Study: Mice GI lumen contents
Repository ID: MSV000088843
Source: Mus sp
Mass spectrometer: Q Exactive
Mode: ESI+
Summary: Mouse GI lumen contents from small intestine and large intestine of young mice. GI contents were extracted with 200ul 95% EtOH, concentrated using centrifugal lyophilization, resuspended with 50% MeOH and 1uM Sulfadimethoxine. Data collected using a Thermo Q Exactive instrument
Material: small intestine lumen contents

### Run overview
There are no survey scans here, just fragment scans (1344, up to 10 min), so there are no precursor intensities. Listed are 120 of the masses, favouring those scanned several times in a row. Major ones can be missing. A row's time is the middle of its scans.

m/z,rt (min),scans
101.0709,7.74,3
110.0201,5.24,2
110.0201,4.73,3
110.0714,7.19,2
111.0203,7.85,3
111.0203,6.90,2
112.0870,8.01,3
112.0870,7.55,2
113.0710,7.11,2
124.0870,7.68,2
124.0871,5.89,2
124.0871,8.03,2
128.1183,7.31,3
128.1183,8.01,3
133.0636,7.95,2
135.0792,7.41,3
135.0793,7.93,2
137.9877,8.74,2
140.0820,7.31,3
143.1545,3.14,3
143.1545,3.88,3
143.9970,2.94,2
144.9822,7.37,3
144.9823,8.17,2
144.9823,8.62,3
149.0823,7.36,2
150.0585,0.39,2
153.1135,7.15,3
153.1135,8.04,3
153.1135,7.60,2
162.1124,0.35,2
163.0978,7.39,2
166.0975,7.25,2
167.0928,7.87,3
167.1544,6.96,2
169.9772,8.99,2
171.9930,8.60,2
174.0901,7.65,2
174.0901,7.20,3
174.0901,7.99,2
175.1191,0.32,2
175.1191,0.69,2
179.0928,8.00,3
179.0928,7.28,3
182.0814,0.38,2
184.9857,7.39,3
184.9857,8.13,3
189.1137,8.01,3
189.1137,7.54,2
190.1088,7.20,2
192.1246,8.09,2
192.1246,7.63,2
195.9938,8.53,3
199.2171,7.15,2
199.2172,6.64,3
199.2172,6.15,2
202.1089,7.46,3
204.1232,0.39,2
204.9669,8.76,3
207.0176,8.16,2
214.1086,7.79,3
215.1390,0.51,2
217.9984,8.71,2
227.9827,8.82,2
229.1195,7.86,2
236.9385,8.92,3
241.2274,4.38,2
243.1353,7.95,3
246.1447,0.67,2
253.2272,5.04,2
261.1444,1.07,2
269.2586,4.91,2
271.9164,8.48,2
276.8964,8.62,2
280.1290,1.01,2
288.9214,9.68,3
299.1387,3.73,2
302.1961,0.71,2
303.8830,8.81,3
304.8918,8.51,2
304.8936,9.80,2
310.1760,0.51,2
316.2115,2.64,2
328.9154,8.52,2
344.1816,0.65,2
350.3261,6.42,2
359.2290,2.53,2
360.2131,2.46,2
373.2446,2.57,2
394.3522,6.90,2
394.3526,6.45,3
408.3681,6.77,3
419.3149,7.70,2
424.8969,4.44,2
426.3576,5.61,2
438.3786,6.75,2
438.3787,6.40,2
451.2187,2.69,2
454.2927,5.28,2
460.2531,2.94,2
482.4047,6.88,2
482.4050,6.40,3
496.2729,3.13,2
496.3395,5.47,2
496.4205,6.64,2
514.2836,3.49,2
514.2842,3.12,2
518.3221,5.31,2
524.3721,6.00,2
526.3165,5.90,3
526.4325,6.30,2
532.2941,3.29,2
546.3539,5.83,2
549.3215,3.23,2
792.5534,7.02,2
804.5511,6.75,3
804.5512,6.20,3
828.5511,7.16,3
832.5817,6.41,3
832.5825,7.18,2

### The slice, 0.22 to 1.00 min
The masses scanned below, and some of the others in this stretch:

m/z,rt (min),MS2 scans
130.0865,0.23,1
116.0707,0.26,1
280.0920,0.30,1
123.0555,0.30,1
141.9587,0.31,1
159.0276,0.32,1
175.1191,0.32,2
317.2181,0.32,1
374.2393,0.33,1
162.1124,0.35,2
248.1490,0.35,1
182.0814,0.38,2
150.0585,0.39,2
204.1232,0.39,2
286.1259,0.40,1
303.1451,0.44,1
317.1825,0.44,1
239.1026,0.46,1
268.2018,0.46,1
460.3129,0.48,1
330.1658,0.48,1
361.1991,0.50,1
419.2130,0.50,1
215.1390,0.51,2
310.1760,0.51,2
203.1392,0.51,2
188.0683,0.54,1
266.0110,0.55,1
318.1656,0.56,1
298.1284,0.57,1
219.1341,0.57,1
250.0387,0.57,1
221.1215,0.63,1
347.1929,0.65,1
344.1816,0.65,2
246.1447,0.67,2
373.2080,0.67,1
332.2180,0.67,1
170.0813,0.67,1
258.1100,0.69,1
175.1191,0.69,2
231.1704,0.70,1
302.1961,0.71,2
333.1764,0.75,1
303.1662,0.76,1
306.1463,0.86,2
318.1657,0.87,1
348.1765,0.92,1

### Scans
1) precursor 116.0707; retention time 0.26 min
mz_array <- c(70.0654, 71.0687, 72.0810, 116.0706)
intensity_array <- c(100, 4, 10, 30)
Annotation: The ion is C5H10NO2+. Likely class: Carboxylic acids and derivatives. Possibly formed in the source.

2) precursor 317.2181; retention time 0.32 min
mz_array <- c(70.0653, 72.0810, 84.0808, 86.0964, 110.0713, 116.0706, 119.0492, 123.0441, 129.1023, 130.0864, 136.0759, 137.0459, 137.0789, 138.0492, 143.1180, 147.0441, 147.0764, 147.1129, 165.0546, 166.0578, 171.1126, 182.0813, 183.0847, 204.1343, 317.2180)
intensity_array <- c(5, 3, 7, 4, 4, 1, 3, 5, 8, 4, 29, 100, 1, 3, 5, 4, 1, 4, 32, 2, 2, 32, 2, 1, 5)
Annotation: Likely formula C14H28N4O4 ([M+H]+, ion C14H29N4O4+). Likely class: Polypeptides.
Possible structures for C14H28N4O4 [M+H]+ (probability): glycylisoleucyllysine, CCC(C)C(NC(=O)CN)C(=O)NC(CCCCN)C(=O)O (6%); leucylglycyllysine, CC(C)CC(N)C(=O)NCC(=O)NC(CCCCN)C(=O)O (3%); isoleucylglycyllysine, CCC(C)C(N)C(=O)NCC(=O)NC(CCCCN)C(=O)O (3%); none of these (88%)

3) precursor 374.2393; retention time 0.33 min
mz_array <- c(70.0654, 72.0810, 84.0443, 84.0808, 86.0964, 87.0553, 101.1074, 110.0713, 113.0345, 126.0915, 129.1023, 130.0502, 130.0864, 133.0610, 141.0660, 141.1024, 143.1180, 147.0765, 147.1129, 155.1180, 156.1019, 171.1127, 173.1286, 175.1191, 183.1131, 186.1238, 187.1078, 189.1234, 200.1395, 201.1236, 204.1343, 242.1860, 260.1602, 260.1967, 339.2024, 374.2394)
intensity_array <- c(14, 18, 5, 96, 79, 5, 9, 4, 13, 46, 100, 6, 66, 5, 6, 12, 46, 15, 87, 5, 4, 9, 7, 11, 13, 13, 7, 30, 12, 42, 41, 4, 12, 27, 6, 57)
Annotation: Likely formula C16H31N5O5 ([M+H]+, ion C16H32N5O5+). Likely class: Polypeptides.
Possible structures for C16H31N5O5 [M+H]+ (probability): CC(C)CC(NC(=O)CN)C(=O)NCC(=O)NC(CCCCN)C(=O)O (in silico) (19%); none of these (81%)

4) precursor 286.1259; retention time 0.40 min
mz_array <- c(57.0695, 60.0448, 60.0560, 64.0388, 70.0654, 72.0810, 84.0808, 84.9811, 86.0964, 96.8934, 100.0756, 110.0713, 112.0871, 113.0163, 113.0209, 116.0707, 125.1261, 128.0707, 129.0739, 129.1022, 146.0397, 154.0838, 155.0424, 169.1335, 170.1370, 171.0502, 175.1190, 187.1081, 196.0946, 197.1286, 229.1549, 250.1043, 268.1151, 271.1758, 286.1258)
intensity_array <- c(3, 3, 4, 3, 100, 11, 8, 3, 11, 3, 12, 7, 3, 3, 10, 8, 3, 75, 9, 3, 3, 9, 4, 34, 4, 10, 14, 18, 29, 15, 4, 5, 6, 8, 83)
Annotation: Likely formula C11H21NO6 ([M+Na]+, ion C11H21NNaO6+). This ion alone may not settle the call.

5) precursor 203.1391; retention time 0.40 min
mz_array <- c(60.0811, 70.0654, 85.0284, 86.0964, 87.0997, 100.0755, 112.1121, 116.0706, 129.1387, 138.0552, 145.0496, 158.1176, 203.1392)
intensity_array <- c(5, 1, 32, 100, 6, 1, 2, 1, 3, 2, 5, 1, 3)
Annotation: Best ion formula, uncertain: C9H19N2O3+. Likely class: Carboxylic acids and derivatives.

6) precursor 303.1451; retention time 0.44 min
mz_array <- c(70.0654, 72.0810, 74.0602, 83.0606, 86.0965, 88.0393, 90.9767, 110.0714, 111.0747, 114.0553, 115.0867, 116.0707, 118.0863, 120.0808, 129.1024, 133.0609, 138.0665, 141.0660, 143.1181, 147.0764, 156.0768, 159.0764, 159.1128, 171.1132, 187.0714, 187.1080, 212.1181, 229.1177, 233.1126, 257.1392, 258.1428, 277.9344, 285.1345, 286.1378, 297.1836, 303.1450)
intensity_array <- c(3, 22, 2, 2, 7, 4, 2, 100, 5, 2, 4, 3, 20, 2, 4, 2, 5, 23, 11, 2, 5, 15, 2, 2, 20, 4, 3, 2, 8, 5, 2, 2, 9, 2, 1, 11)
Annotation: Tentatively Histidinyl-Phenylalanine, NC(Cc1cnc[nH]1)C(=O)NC(Cc1ccccc1)C(=O)O or a related isomer (C15H18N4O3, [M+H]+).
Possible structures for C15H18N4O3 [M+H]+ (probability): Histidinyl-Phenylalanine, NC(Cc1cnc[nH]1)C(=O)NC(Cc1ccccc1)C(=O)O (14%); Phe-his, NC(Cc1ccccc1)C(=O)NC(Cc1cnc[nH]1)C(=O)O (6%); none of these (80%)

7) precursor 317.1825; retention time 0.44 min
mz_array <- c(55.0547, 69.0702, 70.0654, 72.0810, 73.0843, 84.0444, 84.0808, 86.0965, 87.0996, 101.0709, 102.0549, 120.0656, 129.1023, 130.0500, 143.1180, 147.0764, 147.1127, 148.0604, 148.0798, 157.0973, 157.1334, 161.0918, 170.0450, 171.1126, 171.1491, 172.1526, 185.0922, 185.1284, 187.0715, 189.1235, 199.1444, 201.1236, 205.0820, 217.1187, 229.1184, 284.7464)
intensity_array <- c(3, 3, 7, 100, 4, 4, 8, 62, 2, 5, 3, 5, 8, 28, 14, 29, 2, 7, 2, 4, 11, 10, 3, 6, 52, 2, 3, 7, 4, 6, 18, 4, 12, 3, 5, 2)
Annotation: Likely formula C13H24N4O5 ([M+H]+, ion C13H25N4O5+).

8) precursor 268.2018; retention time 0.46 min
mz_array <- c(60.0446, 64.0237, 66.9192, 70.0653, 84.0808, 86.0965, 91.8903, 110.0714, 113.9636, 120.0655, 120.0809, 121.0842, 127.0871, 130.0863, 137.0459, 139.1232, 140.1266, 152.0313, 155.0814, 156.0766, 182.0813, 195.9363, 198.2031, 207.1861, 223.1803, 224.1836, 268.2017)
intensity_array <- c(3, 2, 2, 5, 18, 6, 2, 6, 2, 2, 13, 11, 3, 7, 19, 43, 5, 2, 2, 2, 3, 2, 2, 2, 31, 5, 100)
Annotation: Mass differences fit CH3NO to 223.1803. Fragments with one fitting formula: 139.1232 C8H15N2+, 130.0863 C6H12NO2+, 120.0809 C8H10N+, 86.0965 C5H12N+, 84.0808 C5H10N+. Commonly read as 120.0809 (phenylalanine immonium), 84.0808 (lysine or pipecolate immonium), though other structures fit.

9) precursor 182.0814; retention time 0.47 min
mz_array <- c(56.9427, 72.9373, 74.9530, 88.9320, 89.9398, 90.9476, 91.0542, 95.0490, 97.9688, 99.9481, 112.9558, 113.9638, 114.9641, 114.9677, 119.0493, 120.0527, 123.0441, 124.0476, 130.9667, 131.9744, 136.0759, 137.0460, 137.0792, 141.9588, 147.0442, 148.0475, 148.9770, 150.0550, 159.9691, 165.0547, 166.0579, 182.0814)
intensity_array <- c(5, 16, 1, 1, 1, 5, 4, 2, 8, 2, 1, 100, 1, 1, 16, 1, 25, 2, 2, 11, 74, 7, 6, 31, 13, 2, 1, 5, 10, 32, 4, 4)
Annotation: Mass differences fit NH3 to 165.0547, H2O + NH3 to 147.0442, CH2O2 to 136.0759. The ion is C9H12NO3+. Possibly formed in the source. Much of the strong signal is not assigned to this ion.

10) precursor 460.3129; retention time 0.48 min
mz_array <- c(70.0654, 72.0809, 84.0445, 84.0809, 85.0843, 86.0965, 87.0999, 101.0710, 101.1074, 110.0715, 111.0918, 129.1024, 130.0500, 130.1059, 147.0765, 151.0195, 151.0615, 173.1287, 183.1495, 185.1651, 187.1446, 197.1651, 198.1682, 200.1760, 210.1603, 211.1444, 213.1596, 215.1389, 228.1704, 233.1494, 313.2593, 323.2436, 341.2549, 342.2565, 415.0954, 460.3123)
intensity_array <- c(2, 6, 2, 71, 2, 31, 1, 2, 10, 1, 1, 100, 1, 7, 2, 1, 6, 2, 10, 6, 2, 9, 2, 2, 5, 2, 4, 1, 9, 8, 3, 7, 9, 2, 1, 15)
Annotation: Likely formula C21H41N5O6 ([M+H]+, ion C21H42N5O6+).
Possible structures for C21H41N5O6 [M+H]+ (probability): CC(C)CC(NC(=O)C(NC(=O)C(N)CCCCN)C(C)C)C(=O)NC(C(=O)O)C(C)O (in silico) (8%); CCC(C)C(NC(=O)C(NC(=O)C(N)CCCCN)C(C)C)C(=O)NC(C(=O)O)C(C)O (in silico) (3%); none of these (89%)

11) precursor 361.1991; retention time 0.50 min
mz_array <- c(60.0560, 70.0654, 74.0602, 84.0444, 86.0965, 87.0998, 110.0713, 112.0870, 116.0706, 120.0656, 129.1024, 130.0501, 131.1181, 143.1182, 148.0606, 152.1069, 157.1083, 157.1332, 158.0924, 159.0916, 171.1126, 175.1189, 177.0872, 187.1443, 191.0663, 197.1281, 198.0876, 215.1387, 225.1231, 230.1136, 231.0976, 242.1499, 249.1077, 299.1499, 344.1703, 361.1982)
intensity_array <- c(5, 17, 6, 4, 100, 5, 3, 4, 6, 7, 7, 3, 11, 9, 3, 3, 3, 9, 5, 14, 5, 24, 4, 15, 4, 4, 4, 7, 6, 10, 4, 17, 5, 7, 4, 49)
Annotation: Likely formula C17H24N6O3 ([M+H]+, ion C17H25N6O3+). A better scan would help confirm this.
Possible structures for C17H24N6O3 [M+H]+ (probability): N=C(N)NCCCC(N)C(=O)NC(Cc1c[nH]c2ccccc12)C(=O)O (19%); tryptophylarginine, NC(N)=NCCCC(NC(=O)C(N)Cc1c[nH]c2ccccc12)C(=O)O (13%); NC(N)=NCCCC(N)C(=O)OC(=O)C(N)Cc1c[nH]c2ccccc12 (7%); none of these (61%)

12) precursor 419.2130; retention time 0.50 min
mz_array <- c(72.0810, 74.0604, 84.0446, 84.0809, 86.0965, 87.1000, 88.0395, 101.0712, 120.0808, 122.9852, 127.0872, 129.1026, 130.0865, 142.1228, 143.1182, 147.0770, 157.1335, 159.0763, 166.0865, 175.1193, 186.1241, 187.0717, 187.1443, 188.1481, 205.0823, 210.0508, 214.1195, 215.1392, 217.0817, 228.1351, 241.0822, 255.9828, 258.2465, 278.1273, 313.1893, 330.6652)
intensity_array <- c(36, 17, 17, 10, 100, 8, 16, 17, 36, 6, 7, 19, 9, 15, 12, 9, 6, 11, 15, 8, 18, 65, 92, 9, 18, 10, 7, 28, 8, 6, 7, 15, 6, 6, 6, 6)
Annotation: Fragments with one fitting formula: 129.1026 C6H13N2O+, 120.0808 C8H10N+, 86.0965 C5H12N+, 74.0604 C3H8NO+, 72.0810 C4H10N+. Commonly read as 120.0808 (phenylalanine immonium), 86.0965 (leucine or isoleucine immonium), though other structures fit.

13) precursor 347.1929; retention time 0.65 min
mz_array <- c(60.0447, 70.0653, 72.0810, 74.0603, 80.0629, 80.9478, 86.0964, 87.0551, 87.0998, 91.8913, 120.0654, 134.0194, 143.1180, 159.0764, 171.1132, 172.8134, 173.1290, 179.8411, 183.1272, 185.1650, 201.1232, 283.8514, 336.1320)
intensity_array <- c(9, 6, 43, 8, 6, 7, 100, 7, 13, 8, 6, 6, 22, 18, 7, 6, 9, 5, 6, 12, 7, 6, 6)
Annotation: Likely formula C14H26N4O6 ([M+H]+, ion C14H27N4O6+). Likely class: Polypeptides.

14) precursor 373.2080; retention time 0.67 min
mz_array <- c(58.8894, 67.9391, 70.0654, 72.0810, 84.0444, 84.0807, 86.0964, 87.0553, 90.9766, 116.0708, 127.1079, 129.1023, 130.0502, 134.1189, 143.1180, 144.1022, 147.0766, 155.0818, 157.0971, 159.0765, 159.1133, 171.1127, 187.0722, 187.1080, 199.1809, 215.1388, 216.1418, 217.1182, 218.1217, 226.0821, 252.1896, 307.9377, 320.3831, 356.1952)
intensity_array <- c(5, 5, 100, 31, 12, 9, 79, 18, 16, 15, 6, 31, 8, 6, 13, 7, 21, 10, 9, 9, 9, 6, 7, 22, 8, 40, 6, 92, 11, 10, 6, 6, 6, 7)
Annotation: Likely formula C16H28N4O6 ([M+H]+, ion C16H29N4O6+).

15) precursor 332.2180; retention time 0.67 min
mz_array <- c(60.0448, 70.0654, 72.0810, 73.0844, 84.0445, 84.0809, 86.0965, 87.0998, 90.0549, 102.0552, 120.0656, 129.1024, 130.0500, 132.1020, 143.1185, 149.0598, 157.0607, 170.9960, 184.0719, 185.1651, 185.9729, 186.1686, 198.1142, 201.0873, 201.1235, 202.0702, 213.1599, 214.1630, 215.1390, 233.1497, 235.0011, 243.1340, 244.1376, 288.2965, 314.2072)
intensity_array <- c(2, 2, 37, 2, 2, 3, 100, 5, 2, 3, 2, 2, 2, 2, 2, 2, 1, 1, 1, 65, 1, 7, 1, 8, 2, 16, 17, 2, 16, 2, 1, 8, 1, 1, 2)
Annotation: Likely formula C15H29N3O5 ([M+H]+, ion C15H30N3O5+).
Possible structures for C15H29N3O5 [M+H]+ (probability): Leu-Val-Thr, CC(C)CC(N)C(=O)NC(C(=O)NC(C(=O)O)C(C)O)C(C)C (9%); Ile-Val-Thr, CCC(C)C(N)C(=O)NC(C(=O)NC(C(=O)O)C(C)O)C(C)C (3%); none of these (88%)

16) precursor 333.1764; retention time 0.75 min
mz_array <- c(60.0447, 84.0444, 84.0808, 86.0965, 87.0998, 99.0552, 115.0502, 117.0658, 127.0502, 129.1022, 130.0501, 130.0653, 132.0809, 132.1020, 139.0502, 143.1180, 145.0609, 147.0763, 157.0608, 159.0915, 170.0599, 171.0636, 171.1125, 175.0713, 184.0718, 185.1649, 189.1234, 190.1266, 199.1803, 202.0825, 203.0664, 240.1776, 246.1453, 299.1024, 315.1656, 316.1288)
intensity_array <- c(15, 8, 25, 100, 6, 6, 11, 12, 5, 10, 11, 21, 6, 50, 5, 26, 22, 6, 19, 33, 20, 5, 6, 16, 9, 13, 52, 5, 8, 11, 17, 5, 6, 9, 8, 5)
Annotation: Likely formula C13H24N4O6 ([M+H]+, ion C13H25N4O6+). Likely class: Polypeptides.
Possible structures for C13H24N4O6 [M+H]+ (probability): Gly-Ser-Gly-Leu, CC(C)CC(NC(=O)CNC(=O)C(CO)NC(=O)CN)C(=O)O (11%); CC(C)CC(NC(=O)CNC(=O)CNC(=O)C(N)CO)C(=O)O (in silico) (11%); CCC(C)C(NC(=O)CNC(=O)CNC(=O)C(N)CO)C(=O)O (in silico) (6%); none of these (72%)

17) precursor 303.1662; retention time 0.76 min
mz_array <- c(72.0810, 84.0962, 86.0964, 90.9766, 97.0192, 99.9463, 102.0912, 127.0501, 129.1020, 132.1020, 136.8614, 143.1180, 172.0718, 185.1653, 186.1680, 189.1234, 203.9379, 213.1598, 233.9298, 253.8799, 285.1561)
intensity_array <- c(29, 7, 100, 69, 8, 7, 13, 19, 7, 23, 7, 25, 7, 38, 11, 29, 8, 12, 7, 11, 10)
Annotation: Likely formula C12H22N4O5 ([M+H]+, ion C12H23N4O5+).

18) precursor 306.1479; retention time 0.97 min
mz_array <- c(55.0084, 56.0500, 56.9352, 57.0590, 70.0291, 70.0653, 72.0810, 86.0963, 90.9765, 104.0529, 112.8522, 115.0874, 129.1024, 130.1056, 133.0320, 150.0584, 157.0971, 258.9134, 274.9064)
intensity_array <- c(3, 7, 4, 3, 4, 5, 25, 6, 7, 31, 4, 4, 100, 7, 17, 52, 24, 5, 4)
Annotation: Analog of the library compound (CSCCC(NC(=O)C(N)C(C)C)C(=O)O); mass difference +57.0215, +C2H3NO. Likely C12H23N3O4S, observed as [M+H]+. The scaffold is a hypothesis.

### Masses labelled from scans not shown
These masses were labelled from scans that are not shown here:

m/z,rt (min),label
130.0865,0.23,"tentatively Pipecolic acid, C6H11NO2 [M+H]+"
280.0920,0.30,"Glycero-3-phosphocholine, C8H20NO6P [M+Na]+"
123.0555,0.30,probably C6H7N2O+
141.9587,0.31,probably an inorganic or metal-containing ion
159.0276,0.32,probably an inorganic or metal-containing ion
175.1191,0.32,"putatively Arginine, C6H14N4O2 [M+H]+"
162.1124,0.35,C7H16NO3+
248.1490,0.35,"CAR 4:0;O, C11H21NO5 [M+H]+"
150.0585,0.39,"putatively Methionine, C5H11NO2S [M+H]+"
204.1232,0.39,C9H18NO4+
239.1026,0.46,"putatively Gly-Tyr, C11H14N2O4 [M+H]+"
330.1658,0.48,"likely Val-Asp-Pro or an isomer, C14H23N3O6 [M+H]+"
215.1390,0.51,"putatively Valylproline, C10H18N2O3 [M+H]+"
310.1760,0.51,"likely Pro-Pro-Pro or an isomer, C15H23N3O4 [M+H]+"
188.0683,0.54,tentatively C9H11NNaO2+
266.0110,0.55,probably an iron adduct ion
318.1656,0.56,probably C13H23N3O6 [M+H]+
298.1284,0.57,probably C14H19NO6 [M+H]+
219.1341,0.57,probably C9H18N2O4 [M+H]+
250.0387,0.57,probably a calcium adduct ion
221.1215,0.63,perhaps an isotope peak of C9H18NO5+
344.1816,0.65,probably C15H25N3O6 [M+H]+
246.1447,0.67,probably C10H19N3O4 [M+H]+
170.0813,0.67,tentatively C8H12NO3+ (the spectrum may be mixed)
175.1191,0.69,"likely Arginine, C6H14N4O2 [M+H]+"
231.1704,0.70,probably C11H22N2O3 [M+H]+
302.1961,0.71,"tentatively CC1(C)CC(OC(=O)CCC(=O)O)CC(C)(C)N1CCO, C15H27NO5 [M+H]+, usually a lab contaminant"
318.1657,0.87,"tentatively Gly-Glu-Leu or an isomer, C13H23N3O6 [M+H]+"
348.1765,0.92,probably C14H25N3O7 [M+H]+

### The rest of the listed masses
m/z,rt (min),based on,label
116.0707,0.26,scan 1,C5H10NO2+
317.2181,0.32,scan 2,probably C14H28N4O4 [M+H]+
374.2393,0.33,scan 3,probably C16H31N5O5 [M+H]+
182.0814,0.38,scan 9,probably C9H12NO3+ (the spectrum may be mixed)
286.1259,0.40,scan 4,probably C11H21NO6 [M+Na]+
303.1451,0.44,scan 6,"tentatively Histidinyl-Phenylalanine or an isomer, C15H18N4O3 [M+H]+"
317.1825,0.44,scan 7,probably C13H24N4O5 [M+H]+
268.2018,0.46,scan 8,no label
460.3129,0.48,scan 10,probably C21H41N5O6 [M+H]+
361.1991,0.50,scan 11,probably C17H24N6O3 [M+H]+
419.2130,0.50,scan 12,no label
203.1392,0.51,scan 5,tentatively C9H19N2O3+
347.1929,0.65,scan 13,probably C14H26N4O6 [M+H]+
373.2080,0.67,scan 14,probably C16H28N4O6 [M+H]+
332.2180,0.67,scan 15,probably C15H29N3O5 [M+H]+
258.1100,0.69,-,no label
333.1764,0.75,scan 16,probably C13H24N4O6 [M+H]+
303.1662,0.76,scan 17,probably C12H22N4O5 [M+H]+
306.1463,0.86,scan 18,probably C12H23N3O4S [M+H]+